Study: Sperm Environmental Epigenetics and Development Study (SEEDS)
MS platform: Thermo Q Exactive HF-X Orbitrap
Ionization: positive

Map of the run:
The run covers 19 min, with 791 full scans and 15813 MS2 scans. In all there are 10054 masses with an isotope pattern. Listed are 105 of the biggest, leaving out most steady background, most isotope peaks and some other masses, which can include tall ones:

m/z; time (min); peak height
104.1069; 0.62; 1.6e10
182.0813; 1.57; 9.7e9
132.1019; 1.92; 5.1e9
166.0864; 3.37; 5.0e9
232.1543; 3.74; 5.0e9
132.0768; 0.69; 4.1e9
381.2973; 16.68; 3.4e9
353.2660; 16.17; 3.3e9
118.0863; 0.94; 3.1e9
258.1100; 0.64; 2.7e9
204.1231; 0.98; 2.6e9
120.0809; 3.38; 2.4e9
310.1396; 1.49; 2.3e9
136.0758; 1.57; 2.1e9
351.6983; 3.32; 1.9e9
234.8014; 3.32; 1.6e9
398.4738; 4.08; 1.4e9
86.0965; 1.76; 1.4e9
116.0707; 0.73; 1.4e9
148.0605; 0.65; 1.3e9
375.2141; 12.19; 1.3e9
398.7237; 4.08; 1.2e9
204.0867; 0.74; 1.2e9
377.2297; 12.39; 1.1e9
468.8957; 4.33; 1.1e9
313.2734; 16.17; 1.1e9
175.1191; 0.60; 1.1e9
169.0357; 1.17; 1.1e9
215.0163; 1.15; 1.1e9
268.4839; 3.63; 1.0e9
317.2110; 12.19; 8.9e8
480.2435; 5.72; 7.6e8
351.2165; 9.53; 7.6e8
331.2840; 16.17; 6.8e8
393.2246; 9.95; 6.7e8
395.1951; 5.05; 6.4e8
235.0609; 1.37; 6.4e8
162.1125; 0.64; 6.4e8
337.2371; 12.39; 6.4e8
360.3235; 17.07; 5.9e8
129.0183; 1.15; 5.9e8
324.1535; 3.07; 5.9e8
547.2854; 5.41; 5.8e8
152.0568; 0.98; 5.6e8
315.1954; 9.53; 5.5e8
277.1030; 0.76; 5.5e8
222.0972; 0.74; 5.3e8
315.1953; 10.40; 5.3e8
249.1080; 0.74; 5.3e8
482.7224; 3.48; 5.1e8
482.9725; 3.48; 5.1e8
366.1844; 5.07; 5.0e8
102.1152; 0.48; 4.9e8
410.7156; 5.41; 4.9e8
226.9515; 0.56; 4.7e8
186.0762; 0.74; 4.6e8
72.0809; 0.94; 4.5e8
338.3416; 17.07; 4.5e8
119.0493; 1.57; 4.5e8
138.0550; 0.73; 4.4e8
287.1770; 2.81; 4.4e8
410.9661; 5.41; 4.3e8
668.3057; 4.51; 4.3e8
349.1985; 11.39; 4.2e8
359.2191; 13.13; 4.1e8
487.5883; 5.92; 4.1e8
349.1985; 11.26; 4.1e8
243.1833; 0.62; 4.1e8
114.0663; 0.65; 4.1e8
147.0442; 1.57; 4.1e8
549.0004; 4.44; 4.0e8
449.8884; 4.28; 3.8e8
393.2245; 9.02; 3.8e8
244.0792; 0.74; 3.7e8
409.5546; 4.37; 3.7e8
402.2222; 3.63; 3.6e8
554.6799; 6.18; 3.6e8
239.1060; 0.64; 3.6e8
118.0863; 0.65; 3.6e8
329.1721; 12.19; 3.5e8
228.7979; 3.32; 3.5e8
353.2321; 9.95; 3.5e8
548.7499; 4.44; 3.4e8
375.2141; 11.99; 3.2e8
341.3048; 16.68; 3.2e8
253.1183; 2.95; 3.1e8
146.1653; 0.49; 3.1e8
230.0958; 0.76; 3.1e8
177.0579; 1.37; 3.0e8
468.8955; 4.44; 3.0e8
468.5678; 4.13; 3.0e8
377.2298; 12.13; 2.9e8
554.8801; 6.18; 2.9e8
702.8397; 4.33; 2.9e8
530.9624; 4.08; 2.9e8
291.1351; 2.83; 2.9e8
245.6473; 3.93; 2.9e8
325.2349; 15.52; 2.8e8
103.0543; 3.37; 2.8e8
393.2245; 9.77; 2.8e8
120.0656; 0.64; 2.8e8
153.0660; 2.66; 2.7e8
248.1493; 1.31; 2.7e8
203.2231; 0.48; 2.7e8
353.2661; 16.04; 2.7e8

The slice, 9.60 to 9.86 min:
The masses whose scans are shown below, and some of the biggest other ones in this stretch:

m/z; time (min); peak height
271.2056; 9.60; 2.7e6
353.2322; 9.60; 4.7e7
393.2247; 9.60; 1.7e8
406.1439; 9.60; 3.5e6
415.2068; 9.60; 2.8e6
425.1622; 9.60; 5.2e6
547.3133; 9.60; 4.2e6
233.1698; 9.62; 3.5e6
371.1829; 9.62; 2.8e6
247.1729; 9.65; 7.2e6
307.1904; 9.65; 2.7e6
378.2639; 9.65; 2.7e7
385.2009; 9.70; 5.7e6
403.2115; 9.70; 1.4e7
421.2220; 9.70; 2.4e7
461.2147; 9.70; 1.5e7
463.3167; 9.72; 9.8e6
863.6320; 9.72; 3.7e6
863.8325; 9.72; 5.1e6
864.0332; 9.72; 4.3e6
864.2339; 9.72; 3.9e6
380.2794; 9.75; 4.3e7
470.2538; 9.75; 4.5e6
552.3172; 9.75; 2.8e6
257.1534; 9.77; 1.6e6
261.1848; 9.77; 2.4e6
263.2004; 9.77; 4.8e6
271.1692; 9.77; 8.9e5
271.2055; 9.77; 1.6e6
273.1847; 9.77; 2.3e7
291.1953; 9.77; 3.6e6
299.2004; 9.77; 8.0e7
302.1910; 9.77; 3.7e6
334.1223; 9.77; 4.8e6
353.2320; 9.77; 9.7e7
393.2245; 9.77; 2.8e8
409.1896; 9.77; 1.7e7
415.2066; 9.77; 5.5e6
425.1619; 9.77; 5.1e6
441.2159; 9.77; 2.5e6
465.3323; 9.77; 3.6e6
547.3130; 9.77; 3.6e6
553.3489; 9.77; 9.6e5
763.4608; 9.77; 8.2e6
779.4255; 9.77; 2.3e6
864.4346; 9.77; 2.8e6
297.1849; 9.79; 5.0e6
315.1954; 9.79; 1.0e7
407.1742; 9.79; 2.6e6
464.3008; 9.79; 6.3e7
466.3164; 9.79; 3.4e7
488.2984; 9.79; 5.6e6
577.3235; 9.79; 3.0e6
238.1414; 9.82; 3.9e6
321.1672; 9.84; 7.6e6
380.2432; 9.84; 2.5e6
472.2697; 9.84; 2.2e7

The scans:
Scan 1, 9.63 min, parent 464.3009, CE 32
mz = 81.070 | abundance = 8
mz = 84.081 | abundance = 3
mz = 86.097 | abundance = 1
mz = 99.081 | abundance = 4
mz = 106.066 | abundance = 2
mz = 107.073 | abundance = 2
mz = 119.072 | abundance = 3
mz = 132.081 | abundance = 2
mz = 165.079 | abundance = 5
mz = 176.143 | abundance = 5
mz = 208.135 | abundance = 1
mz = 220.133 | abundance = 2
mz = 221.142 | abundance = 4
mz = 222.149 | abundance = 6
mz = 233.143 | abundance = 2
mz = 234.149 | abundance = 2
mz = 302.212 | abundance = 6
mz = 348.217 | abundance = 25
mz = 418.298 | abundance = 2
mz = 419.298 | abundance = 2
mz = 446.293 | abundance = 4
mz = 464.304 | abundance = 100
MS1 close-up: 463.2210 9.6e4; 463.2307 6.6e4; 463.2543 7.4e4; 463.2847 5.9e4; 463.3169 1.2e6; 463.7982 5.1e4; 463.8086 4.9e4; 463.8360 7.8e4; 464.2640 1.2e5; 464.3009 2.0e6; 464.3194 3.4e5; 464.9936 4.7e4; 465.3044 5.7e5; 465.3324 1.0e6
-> Low-mass fragments fit 132.081 C9H10N+, 106.066 C7H8N+, 99.081 C6H11O+, 86.097 C5H12N+, 84.081 C5H10N+, 81.070 C6H9+.

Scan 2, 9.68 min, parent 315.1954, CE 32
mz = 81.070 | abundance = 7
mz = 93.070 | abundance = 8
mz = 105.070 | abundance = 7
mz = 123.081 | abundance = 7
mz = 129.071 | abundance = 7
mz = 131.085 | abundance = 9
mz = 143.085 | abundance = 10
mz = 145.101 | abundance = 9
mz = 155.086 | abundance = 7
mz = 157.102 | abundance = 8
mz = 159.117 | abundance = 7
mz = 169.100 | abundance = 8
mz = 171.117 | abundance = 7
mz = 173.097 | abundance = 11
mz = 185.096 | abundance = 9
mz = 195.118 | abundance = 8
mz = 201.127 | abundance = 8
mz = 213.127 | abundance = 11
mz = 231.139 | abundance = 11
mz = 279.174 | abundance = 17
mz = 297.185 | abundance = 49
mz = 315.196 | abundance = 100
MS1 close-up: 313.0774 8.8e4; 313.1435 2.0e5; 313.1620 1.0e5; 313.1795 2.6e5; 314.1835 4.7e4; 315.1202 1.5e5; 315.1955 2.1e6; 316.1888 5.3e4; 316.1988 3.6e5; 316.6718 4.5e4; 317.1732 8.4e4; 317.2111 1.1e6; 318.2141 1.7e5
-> Composition C20H27O3+; not identified further.
Peak formulas, by exact mass:
  m/z 81.070 C6H9+
  m/z 93.070 C7H9+
  m/z 105.070 C8H9+
  m/z 123.081 C8H11O+ (C12H16O2 lost)
  m/z 129.071 C10H9+ (C10H18O3 lost)
  m/z 131.085 C10H11+ (C10H16O3 lost)
  m/z 143.085 C11H11+ (C9H16O3 lost)
  m/z 145.101 C11H13+ (C9H14O3 lost)
  m/z 155.086 C12H11+ (C8H16O3 lost)
  m/z 157.102 C12H13+ (C8H14O3 lost)
  m/z 159.117 C12H15+ (C8H12O3 lost)
  m/z 171.117 C13H15+ (C7H12O3 lost)
  m/z 173.097 C12H13O+ (C8H14O2 lost)
  m/z 185.096 C13H13O+ (C7H14O2 lost)
  m/z 195.118 C15H15+ (C5H12O3 lost)
  m/z 201.127 C14H17O+ (C6H10O2 lost)
  m/z 213.127 C15H17O+ (C5H10O2 lost)
  m/z 231.139 C15H19O2+ (C5H8O lost)
  m/z 279.174 C20H23O+ (2 H2O lost)
  m/z 297.185 C20H25O2+ (H2O lost)
  m/z 315.196 precursor

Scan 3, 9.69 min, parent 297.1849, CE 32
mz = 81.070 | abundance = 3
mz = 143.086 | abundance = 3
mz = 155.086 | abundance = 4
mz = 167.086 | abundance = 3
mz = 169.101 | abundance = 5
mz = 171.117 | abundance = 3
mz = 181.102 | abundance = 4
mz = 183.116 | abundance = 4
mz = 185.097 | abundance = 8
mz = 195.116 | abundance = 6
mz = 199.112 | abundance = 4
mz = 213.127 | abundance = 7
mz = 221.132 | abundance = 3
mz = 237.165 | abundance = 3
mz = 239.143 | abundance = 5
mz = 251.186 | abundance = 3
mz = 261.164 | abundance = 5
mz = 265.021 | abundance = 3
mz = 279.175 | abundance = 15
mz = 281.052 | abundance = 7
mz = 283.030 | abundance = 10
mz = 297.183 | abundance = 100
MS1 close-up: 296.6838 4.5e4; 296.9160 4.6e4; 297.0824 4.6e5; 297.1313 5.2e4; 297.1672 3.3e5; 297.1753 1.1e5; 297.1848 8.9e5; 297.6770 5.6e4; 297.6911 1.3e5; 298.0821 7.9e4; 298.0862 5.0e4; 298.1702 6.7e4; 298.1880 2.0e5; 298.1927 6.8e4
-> Losses from the precursor: H2O to 279.175, 2 H2O to 261.164. Low-mass fragments fit 171.117 C13H15+, 167.086 C13H11+, 143.086 C11H11+, 81.070 C6H9+. The spectrum may be mixed.

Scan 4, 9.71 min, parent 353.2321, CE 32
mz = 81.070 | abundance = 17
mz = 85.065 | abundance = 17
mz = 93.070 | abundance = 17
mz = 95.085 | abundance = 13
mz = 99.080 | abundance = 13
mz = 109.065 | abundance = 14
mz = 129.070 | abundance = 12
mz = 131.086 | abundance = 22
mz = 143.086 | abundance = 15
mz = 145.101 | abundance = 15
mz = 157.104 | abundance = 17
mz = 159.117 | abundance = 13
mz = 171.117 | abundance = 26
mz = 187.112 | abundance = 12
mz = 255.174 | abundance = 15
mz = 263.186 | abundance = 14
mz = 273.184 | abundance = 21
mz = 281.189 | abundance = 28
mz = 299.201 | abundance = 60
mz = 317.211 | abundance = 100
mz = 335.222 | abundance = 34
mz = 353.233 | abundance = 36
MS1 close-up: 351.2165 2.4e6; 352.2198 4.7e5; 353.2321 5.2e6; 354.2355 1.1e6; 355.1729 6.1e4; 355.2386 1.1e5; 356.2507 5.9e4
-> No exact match. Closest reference: Carboprost, CCCCCC(C)(O)C=CC1C(O)CC(O)C1CC=CCCCC(=O)O ([M+H-H2O]+ 351.2530), shifted by +1.9793 (+O -CH2). Ion formula C20H33O5+. Treat the relationship as a lead only.
Peak formulas, by exact mass:
  m/z 81.070 C6H9+
  m/z 93.070 C7H9+
  m/z 95.085 C7H11+
  m/z 109.065 C7H9O+
  m/z 129.070 C10H9+
  m/z 131.086 C10H11+
  m/z 143.086 C11H11+
  m/z 145.101 C11H13+
  m/z 159.117 C12H15+ (C8H18O5 lost)
  m/z 171.117 C13H15+
  m/z 187.112 C13H15O+
  m/z 299.201 C20H27O2+ (3 H2O lost)
  m/z 317.211 C20H29O3+ (2 H2O lost)
  m/z 335.222 C20H31O4+ (H2O lost)
  m/z 353.233 precursor

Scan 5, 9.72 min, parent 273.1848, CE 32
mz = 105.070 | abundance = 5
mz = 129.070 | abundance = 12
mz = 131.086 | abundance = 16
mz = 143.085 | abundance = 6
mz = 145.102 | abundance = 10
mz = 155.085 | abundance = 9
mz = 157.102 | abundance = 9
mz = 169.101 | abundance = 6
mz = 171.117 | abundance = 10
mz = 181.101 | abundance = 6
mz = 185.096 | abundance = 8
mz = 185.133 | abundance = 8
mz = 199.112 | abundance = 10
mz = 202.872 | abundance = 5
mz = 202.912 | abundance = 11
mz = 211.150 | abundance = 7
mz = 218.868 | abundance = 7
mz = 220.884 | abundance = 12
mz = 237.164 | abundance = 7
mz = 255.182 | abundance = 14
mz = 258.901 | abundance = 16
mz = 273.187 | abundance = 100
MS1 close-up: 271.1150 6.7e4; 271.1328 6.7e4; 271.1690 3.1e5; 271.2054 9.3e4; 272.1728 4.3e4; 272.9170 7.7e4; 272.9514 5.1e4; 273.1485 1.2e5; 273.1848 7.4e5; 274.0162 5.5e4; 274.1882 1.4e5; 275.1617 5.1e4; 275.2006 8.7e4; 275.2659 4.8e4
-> Composition C18H25O2+; not identified further.
Peak formulas, by exact mass:
  m/z 105.070 C8H9+ (C10H16O2 lost)
  m/z 129.070 C10H9+ (C8H16O2 lost)
  m/z 131.086 C10H11+ (C8H14O2 lost)
  m/z 143.085 C11H11+ (C7H14O2 lost)
  m/z 145.102 C11H13+ (C7H12O2 lost)
  m/z 155.085 C12H11+ (C6H14O2 lost)
  m/z 157.102 C12H13+ (C6H12O2 lost)
  m/z 169.101 C13H13+ (C5H12O2 lost)
  m/z 171.117 C13H15+ (C5H10O2 lost)
  m/z 185.096 C13H13O+ (C5H12O lost)
  m/z 185.133 C14H17+ (C4H8O2 lost)
  m/z 199.112 C14H15O+ (C4H10O lost)
  m/z 237.164 C18H21+ (2 H2O lost)
  m/z 273.187 precursor

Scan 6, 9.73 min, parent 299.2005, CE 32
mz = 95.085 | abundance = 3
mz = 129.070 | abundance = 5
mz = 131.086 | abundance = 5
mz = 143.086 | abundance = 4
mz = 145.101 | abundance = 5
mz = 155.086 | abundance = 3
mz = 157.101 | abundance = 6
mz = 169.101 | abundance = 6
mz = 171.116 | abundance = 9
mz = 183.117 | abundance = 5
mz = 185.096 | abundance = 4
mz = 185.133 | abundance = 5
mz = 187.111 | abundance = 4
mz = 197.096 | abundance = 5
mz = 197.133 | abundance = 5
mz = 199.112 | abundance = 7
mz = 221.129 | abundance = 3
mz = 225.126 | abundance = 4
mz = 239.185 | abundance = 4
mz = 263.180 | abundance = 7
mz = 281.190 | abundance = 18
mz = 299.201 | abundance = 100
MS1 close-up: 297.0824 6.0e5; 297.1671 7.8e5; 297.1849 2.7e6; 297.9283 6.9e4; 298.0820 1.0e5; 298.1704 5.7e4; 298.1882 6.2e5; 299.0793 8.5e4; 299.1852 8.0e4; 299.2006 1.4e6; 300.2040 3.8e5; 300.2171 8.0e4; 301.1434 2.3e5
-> Composition C20H27O2+; not identified further.
Peak formulas, by exact mass:
  m/z 95.085 C7H11+
  m/z 129.070 C10H9+ (C10H18O2 lost)
  m/z 131.086 C10H11+ (C10H16O2 lost)
  m/z 143.086 C11H11+ (C9H16O2 lost)
  m/z 145.101 C11H13+ (C9H14O2 lost)
  m/z 155.086 C12H11+ (C8H16O2 lost)
  m/z 157.101 C12H13+ (C8H14O2 lost)
  m/z 169.101 C13H13+ (C7H14O2 lost)
  m/z 171.116 C13H15+ (C7H12O2 lost)
  m/z 183.117 C14H15+ (C6H12O2 lost)
  m/z 185.096 C13H13O+ (C7H14O lost)
  m/z 185.133 C14H17+ (C6H10O2 lost)
  m/z 197.096 C14H13O+ (C6H14O lost)
  m/z 197.133 C15H17+ (C5H10O2 lost)
  m/z 199.112 C14H15O+ (C6H12O lost)
  m/z 263.180 C20H23+ (2 H2O lost)
  m/z 281.190 C20H25O+ (H2O lost)
  m/z 299.201 precursor

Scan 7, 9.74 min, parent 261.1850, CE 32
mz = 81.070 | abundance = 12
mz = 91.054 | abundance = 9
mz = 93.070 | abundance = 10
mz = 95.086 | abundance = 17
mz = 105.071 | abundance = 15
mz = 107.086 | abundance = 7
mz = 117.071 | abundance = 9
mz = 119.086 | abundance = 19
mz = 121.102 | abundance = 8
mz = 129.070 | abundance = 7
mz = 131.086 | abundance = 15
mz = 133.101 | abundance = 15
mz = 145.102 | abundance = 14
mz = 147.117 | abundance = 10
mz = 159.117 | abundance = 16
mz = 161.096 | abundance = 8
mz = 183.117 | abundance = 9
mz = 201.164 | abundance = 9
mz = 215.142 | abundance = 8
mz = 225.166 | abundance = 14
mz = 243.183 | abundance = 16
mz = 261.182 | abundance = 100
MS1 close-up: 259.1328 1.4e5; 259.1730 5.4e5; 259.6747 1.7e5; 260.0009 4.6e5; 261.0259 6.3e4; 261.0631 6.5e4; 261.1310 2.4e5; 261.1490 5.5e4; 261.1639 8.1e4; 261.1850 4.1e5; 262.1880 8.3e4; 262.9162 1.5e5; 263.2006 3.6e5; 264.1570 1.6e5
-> Losses from the precursor: C2H6O to 215.142, C2H4O2 to 201.164. Low-mass fragments fit 159.117 C12H15+, 147.117 C11H15+, 145.102 C11H13+, 133.101 C10H13+, 131.086 C10H11+, 129.070 C10H9+, 121.102 C9H13+, 119.086 C9H11+, 107.086 C8H11+, 95.086 C7H11+, 93.070 C7H9+, 91.054 C7H7+, 81.070 C6H9+. Possible markers: 91.054 (benzyl or tropylium). The spectrum may be mixed.

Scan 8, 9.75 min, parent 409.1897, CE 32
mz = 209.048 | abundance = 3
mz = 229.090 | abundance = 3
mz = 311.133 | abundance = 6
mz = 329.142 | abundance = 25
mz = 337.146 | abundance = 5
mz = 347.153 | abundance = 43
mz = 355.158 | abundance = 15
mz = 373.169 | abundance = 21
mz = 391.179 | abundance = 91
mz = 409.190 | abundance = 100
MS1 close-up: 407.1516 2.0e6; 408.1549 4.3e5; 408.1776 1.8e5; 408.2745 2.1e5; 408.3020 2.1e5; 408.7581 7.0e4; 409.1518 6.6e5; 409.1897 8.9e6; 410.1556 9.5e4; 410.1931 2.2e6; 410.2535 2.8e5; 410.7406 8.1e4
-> Likely metal adduct ion.

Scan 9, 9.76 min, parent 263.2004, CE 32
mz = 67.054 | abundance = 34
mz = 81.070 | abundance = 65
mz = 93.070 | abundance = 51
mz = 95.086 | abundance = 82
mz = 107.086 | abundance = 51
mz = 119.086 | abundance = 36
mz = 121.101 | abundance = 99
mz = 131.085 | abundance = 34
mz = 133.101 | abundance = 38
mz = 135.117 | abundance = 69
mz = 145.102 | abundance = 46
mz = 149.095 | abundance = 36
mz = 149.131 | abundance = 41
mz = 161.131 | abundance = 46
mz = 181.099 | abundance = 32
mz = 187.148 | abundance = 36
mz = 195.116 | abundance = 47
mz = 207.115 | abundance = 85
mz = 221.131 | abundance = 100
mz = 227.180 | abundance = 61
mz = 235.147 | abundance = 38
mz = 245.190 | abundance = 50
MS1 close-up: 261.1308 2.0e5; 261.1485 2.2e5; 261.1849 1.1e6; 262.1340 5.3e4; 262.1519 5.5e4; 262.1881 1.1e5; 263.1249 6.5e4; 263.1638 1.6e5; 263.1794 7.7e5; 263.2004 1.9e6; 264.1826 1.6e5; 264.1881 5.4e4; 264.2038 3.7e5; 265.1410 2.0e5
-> Composition C17H27O2+; not identified further.
Peak formulas, by exact mass:
  m/z 67.054 C5H7+ (C12H20O2 lost)
  m/z 81.070 C6H9+ (C11H18O2 lost)
  m/z 93.070 C7H9+ (C10H18O2 lost)
  m/z 95.086 C7H11+ (C10H16O2 lost)
  m/z 107.086 C8H11+ (C9H16O2 lost)
  m/z 119.086 C9H11+ (C8H16O2 lost)
  m/z 121.101 C9H13+ (C8H14O2 lost)
  m/z 131.085 C10H11+ (C7H16O2 lost)
  m/z 133.101 C10H13+ (C7H14O2 lost)
  m/z 135.117 C10H15+ (C7H12O2 lost)
  m/z 145.102 C11H13+ (C6H14O2 lost)
  m/z 187.148 C14H19+ (C3H8O2 lost)
  m/z 227.180 C17H23+ (2 H2O lost)
  m/z 245.190 C17H25O+ (H2O lost)

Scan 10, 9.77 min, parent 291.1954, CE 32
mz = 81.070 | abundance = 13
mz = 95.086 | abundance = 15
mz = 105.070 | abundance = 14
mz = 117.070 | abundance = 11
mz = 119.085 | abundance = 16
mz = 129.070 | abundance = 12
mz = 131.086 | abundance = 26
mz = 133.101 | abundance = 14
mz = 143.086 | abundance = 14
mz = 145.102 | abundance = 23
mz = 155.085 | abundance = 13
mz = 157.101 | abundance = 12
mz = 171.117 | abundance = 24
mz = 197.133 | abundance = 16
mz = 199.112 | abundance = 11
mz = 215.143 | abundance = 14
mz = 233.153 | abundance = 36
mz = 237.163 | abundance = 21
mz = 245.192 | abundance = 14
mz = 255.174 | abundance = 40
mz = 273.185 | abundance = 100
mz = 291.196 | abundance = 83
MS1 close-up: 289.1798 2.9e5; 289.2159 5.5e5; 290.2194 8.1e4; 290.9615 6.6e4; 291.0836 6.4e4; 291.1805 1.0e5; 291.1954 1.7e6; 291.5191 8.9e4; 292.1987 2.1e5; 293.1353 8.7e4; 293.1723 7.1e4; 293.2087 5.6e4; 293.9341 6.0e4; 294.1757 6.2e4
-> Composition C18H27O3+; not identified further.
Peak formulas, by exact mass:
  m/z 81.070 C6H9+
  m/z 95.086 C7H11+ (C11H16O3 lost)
  m/z 105.070 C8H9+ (C10H18O3 lost)
  m/z 117.070 C9H9+ (C9H18O3 lost)
  m/z 119.085 C9H11+ (C9H16O3 lost)
  m/z 129.070 C10H9+ (C8H18O3 lost)
  m/z 131.086 C10H11+ (C8H16O3 lost)
  m/z 133.101 C10H13+ (C8H14O3 lost)
  m/z 143.086 C11H11+ (C7H16O3 lost)
  m/z 145.102 C11H13+ (C7H14O3 lost)
  m/z 155.085 C12H11+
  m/z 157.101 C12H13+ (C6H14O3 lost)
  m/z 171.117 C13H15+ (C5H12O3 lost)
  m/z 197.133 C15H17+
  m/z 215.143 C15H19O+ (C3H8O2 lost)
  m/z 233.153 C15H21O2+ (C3H6O lost)
  m/z 237.163 C18H21+ (3 H2O lost)
  m/z 255.174 C18H23O+ (2 H2O lost)
  m/z 273.185 C18H25O2+ (H2O lost)
  m/z 291.196 precursor
Structure candidates for C18H26O3 [M+H]+, most likely first:
  Ecklonialactone A, CCC1OC(=O)CCCCC=CCC=CC2C1CC1OC12: 0.06
  cymatherelactone, CCC1OC(=O)CCCCC=CC2C(CC3OC32)C2CC12: 0.04
  none of these: 0.90

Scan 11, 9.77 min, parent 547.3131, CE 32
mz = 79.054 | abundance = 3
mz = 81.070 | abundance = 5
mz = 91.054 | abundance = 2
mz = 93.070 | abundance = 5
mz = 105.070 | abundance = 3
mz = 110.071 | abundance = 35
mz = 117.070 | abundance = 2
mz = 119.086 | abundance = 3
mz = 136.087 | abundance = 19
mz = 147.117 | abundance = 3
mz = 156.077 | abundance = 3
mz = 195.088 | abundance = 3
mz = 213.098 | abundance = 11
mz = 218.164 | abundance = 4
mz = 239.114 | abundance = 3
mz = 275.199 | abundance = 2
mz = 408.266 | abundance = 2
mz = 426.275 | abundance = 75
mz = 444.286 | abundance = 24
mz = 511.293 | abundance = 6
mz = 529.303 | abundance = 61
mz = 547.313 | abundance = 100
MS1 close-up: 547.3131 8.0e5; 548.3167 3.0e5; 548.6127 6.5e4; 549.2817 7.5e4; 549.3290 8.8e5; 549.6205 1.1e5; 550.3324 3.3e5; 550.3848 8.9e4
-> C28H43N4O7+; most likely C28H42N4O7 as [M+H]+. No structure assigned.
Peak formulas, by exact mass:
  m/z 79.054 C6H7+
  m/z 81.070 C6H9+
  m/z 93.070 C7H9+
  m/z 105.070 C8H9+
  m/z 110.071 C5H8N3+
  m/z 119.086 C9H11+
  m/z 136.087 C7H10N3+
  m/z 195.088 C8H11N4O2+
  m/z 213.098 C8H13N4O3+
  m/z 239.114 C10H15N4O3+
  m/z 426.275 C25H36N3O3+ (C3H7NO4 lost)
  m/z 444.286 C25H38N3O4+ (C3H5NO3 lost)
  m/z 511.293 C28H39N4O5+ (2 H2O lost)
  m/z 529.303 C28H41N4O6+ (H2O lost)
  m/z 547.313 precursor

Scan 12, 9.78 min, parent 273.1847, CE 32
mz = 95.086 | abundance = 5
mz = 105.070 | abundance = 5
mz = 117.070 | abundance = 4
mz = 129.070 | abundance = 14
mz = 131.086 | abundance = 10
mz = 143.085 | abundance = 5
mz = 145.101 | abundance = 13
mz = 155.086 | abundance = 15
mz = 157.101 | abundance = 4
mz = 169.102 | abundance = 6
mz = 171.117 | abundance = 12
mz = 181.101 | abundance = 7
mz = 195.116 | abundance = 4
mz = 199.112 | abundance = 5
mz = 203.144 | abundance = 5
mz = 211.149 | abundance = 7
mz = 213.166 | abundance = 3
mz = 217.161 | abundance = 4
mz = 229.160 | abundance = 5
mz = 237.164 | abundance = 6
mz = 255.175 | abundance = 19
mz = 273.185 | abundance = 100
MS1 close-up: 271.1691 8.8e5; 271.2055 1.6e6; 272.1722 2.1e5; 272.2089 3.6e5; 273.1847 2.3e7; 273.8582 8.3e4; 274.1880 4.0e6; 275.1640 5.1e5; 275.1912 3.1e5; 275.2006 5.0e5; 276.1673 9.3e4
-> Composition C18H25O2+; not identified further.
Peak formulas, by exact mass:
  m/z 95.086 C7H11+ (C11H14O2 lost)
  m/z 105.070 C8H9+ (C10H16O2 lost)
  m/z 117.070 C9H9+ (C9H16O2 lost)
  m/z 129.070 C10H9+ (C8H16O2 lost)
  m/z 131.086 C10H11+ (C8H14O2 lost)
  m/z 143.085 C11H11+ (C7H14O2 lost)
  m/z 145.101 C11H13+ (C7H12O2 lost)
  m/z 155.086 C12H11+ (C6H14O2 lost)
  m/z 157.101 C12H13+ (C6H12O2 lost)
  m/z 169.102 C13H13+ (C5H12O2 lost)
  m/z 171.117 C13H15+ (C5H10O2 lost)
  m/z 195.116 C15H15+
  m/z 199.112 C14H15O+ (C4H10O lost)
  m/z 203.144 C14H19O+ (C4H6O lost)
  m/z 211.149 C16H19+ (C2H6O2 lost)
  m/z 229.160 C16H21O+ (C2H4O lost)
  m/z 237.164 C18H21+ (2 H2O lost)
  m/z 255.175 C18H23O+ (H2O lost)
  m/z 273.185 precursor

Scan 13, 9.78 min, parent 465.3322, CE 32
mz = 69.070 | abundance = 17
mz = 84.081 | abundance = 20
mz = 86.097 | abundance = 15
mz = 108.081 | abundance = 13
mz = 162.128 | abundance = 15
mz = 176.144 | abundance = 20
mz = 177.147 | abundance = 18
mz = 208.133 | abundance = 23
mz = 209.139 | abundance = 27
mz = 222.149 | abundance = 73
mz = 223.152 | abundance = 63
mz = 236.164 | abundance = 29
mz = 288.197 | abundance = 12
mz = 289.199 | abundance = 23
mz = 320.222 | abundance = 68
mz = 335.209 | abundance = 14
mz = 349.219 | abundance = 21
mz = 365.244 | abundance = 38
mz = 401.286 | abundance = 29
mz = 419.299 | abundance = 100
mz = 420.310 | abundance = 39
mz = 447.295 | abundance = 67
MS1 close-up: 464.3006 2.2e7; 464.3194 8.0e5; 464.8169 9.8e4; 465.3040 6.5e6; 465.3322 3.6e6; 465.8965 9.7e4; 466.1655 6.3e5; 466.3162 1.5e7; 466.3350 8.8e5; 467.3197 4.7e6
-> Losses from the precursor: CH3NO to 420.310. Low-mass fragments fit 162.128 C11H16N+, 108.081 C7H10N+, 86.097 C5H12N+, 84.081 C5H10N+, 69.070 C5H9+. Possible markers: 84.081 (lysine or pipecolate immonium). The spectrum may be mixed.

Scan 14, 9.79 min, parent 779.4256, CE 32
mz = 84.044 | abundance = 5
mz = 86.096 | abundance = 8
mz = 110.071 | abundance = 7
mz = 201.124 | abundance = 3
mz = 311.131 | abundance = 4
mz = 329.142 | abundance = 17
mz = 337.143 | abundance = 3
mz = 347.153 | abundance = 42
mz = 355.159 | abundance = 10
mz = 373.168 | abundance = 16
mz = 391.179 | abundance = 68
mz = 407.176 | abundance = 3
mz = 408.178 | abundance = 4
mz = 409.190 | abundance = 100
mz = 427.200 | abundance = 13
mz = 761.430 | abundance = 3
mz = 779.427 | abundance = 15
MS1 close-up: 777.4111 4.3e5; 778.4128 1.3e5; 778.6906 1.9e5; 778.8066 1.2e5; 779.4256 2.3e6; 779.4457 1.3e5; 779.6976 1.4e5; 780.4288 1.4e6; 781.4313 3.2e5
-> Low-mass fragments fit 110.071 C5H8N3+, 86.096 C5H12N+, 84.044 C4H6NO+.

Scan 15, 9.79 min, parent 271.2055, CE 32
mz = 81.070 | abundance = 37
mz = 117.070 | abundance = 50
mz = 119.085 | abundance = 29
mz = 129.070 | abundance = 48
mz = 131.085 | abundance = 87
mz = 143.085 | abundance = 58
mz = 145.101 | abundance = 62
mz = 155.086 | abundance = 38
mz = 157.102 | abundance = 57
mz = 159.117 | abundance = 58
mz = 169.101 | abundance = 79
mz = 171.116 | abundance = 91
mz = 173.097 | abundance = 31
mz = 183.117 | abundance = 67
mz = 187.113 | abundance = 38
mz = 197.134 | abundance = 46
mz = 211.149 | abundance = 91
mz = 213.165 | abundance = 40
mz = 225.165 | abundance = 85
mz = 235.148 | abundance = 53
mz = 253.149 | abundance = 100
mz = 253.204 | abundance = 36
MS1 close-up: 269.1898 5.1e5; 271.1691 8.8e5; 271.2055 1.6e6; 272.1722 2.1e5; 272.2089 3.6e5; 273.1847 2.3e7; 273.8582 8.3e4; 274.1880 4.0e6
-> Composition C19H27O+; not identified further.
Peak formulas, by exact mass:
  m/z 81.070 C6H9+ (C13H18O lost)
  m/z 117.070 C9H9+ (C10H18O lost)
  m/z 119.085 C9H11+ (C10H16O lost)
  m/z 129.070 C10H9+ (C9H18O lost)
  m/z 131.085 C10H11+ (C9H16O lost)
  m/z 143.085 C11H11+ (C8H16O lost)
  m/z 145.101 C11H13+ (C8H14O lost)
  m/z 155.086 C12H11+ (C7H16O lost)
  m/z 157.102 C12H13+ (C7H14O lost)
  m/z 159.117 C12H15+ (C7H12O lost)
  m/z 169.101 C13H13+ (C6H14O lost)
  m/z 171.116 C13H15+ (C6H12O lost)
  m/z 173.097 C12H13O+ (C7H14 lost)
  m/z 183.117 C14H15+ (C5H12O lost)
  m/z 187.113 C13H15O+ (C6H12 lost)
  m/z 197.134 C15H17+ (C4H10O lost)
  m/z 213.165 C16H21+ (C3H6O lost)
  m/z 225.165 C17H21+ (C2H6O lost)

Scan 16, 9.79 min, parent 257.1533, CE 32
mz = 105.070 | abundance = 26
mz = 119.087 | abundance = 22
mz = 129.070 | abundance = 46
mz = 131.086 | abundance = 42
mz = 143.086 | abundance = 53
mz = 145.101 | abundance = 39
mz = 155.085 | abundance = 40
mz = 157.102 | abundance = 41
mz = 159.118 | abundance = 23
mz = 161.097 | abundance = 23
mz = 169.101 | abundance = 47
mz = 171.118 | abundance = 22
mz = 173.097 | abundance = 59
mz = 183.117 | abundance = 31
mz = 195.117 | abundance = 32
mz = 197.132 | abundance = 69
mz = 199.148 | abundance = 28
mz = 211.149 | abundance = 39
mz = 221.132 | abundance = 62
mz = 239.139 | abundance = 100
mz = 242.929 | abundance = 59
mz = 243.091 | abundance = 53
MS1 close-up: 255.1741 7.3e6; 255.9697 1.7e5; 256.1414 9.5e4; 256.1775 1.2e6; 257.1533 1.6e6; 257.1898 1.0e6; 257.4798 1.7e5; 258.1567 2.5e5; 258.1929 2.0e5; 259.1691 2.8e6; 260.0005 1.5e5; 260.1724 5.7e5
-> Losses from the precursor: 2 H2O to 221.132, C2H4O2 to 197.132. Low-mass fragments fit 169.101 C13H13+, 157.102 C12H13+, 155.085 C12H11+, 145.101 C11H13+, 143.086 C11H11+, 131.086 C10H11+, 129.070 C10H9+, 105.070 C8H9+.

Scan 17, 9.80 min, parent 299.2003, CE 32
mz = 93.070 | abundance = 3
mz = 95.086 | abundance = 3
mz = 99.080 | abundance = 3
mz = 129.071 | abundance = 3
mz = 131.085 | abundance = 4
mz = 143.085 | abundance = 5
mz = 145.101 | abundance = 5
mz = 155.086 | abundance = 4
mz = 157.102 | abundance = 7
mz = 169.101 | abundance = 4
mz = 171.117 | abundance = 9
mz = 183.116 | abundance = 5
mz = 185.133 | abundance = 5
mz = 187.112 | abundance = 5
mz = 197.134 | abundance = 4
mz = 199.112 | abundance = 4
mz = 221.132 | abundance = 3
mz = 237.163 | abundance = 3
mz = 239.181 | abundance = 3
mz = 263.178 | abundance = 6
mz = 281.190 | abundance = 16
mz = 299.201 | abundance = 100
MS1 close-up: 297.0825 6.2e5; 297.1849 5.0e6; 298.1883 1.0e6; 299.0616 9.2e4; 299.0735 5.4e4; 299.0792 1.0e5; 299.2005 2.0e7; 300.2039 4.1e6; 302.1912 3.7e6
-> Composition C20H27O2+; not identified further.
Peak formulas, by exact mass:
  m/z 93.070 C7H9+
  m/z 95.086 C7H11+
  m/z 99.080 C6H11O+
  m/z 129.071 C10H9+ (C10H18O2 lost)
  m/z 131.085 C10H11+ (C10H16O2 lost)
  m/z 143.085 C11H11+ (C9H16O2 lost)
  m/z 145.101 C11H13+ (C9H14O2 lost)
  m/z 155.086 C12H11+ (C8H16O2 lost)
  m/z 157.102 C12H13+ (C8H14O2 lost)
  m/z 169.101 C13H13+ (C7H14O2 lost)
  m/z 171.117 C13H15+ (C7H12O2 lost)
  m/z 185.133 C14H17+ (C6H10O2 lost)
  m/z 187.112 C13H15O+ (C7H12O lost)
  m/z 199.112 C14H15O+ (C6H12O lost)
  m/z 221.132 C17H17+
  m/z 281.190 C20H25O+ (H2O lost)
  m/z 299.201 precursor

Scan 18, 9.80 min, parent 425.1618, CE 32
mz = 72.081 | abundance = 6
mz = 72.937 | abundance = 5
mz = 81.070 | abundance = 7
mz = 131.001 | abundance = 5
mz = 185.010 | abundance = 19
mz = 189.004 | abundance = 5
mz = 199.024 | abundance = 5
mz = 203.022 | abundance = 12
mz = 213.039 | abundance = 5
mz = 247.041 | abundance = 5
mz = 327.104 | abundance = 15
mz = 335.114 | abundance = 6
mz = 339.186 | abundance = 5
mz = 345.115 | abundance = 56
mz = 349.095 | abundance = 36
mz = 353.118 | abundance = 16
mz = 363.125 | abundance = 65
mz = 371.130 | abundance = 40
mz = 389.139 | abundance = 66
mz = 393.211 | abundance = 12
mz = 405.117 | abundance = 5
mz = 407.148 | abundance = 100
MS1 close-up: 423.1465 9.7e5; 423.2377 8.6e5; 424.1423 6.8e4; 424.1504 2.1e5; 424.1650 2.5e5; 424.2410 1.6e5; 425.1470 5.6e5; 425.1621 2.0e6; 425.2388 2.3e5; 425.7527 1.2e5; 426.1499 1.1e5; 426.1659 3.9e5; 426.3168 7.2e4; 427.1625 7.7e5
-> Losses from the precursor: 3 H2O to 371.130. Low-mass fragments fit 81.070 C6H9+, 72.081 C4H10N+.

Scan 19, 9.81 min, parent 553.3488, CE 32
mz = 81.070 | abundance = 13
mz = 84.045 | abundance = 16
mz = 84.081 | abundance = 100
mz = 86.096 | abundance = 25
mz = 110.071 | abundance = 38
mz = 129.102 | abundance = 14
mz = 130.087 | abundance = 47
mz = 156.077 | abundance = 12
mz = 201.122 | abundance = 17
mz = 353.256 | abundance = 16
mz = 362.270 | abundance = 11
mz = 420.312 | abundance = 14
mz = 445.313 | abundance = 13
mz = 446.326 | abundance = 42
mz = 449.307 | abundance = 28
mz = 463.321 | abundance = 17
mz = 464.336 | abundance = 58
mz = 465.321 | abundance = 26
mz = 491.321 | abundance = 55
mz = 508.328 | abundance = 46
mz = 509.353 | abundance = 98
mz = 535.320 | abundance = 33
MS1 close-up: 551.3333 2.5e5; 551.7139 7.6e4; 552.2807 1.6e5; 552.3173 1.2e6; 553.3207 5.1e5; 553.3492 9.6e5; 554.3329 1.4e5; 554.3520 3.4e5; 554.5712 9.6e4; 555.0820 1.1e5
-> Losses from the precursor: CH3NO to 508.328. Low-mass fragments fit 156.077 C6H10N3O2+, 110.071 C5H8N3+, 86.096 C5H12N+, 84.081 C5H10N+, 84.045 C4H6NO+, 81.070 C6H9+. Possible markers: 110.071 (histidine immonium), 86.096 (leucine or isoleucine immonium), 84.081 (lysine or pipecolate immonium).

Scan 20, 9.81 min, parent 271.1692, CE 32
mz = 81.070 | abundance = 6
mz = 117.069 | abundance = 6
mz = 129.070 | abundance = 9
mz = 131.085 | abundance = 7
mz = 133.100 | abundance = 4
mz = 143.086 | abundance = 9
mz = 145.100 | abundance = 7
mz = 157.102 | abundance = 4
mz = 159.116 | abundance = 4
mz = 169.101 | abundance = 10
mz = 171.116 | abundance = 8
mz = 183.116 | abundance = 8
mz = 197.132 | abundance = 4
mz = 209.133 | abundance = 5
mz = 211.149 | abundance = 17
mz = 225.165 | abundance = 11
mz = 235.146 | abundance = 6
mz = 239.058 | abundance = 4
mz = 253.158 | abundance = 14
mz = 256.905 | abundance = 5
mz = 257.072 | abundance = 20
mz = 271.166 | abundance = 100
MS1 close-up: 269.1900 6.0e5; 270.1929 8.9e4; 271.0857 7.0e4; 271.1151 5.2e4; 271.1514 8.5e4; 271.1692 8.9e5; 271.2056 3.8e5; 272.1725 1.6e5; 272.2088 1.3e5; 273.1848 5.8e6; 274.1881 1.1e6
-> Losses from the precursor: CH2O2 to 225.165, C2H4O2 to 211.149. Low-mass fragments fit 169.101 C13H13+, 157.102 C12H13+, 143.086 C11H11+, 129.070 C10H9+, 117.069 C9H9+, 81.070 C6H9+.

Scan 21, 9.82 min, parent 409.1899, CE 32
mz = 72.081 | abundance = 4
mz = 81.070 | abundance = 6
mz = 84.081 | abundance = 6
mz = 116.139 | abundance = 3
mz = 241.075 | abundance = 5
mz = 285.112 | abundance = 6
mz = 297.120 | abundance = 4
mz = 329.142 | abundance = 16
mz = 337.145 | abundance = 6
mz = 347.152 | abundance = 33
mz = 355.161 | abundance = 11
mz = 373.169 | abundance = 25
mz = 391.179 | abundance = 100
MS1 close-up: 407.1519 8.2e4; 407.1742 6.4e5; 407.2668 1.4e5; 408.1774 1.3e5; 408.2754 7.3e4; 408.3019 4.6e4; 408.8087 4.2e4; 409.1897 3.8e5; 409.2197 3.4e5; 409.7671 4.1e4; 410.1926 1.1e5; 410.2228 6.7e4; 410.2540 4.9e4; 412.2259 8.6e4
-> Likely metal adduct ion. The spectrum may be mixed.

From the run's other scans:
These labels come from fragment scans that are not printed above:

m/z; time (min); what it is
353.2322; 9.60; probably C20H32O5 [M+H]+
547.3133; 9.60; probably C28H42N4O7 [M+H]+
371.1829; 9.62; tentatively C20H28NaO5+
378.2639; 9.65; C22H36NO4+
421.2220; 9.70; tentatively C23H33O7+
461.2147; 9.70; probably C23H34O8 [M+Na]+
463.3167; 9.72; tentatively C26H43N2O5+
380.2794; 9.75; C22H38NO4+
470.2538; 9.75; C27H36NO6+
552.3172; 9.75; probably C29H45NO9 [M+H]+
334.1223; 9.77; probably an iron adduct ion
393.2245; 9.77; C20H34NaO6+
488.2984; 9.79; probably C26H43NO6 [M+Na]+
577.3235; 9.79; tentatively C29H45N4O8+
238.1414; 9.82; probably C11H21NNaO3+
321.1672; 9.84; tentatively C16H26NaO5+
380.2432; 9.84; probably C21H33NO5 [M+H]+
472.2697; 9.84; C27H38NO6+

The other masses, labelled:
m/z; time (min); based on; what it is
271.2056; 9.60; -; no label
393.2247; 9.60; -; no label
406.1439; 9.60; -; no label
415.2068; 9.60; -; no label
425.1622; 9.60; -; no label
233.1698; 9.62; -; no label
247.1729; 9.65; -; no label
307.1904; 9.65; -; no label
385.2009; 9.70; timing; probably [M+H-2H2O]+ of the molecule that gives 421.2220 (tentatively C23H32O7)
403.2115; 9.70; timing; probably [M+H-H2O]+ of the molecule that gives 421.2220 (tentatively C23H32O7)
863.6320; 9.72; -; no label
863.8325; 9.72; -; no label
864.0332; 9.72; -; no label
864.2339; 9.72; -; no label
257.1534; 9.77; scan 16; no label
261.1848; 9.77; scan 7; no label
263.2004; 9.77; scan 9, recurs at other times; C17H27O2+ (perhaps background, or a peak's tail)
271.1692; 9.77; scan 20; no label
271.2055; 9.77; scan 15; C19H27O+
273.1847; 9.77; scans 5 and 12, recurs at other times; C18H25O2+ (perhaps background, or a peak's tail)
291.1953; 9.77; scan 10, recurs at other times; C18H27O3+ (perhaps background, or a peak's tail)
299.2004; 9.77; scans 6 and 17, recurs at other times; C20H27O2+ (perhaps background, or a peak's tail)
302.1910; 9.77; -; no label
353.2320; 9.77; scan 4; C20H33O5+
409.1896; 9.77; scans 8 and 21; probably a metal adduct ion
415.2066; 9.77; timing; probably [M+2Na-H]+ of the molecule that gives 393.2245 (C20H34O6)
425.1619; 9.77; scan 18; no label
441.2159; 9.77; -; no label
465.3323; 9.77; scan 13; no label
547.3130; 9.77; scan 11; probably C28H42N4O7 [M+H]+
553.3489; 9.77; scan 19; no label
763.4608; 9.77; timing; probably [2M+Na]+ of the molecule that gives 393.2245 (C20H34O6)
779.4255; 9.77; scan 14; no label
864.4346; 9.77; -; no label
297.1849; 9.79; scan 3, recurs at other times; no label (perhaps background, or a peak's tail)
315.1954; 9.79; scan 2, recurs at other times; C20H27O3+ (perhaps background, or a peak's tail)
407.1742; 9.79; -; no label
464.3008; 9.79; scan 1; no label
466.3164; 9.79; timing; probably [M+H]+ of the molecule that gives 488.2984 (C26H43NO6)

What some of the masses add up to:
- At 9.70 min, 3 masses probably come from one molecule, C23H32O7: 421.2220 [M+H]+, 403.2115 [M+H-H2O]+ and 385.2009 [M+H-2H2O]+.
- At 9.77 min, 3 masses probably come from one molecule, C20H34O6: 393.2245 [M+Na]+, 415.2066 [M+2Na-H]+ and 763.4608 [2M+Na]+.
- At 9.79 min, 2 masses probably come from one molecule, C26H43NO6: 488.2984 [M+Na]+ and 466.3164 [M+H]+.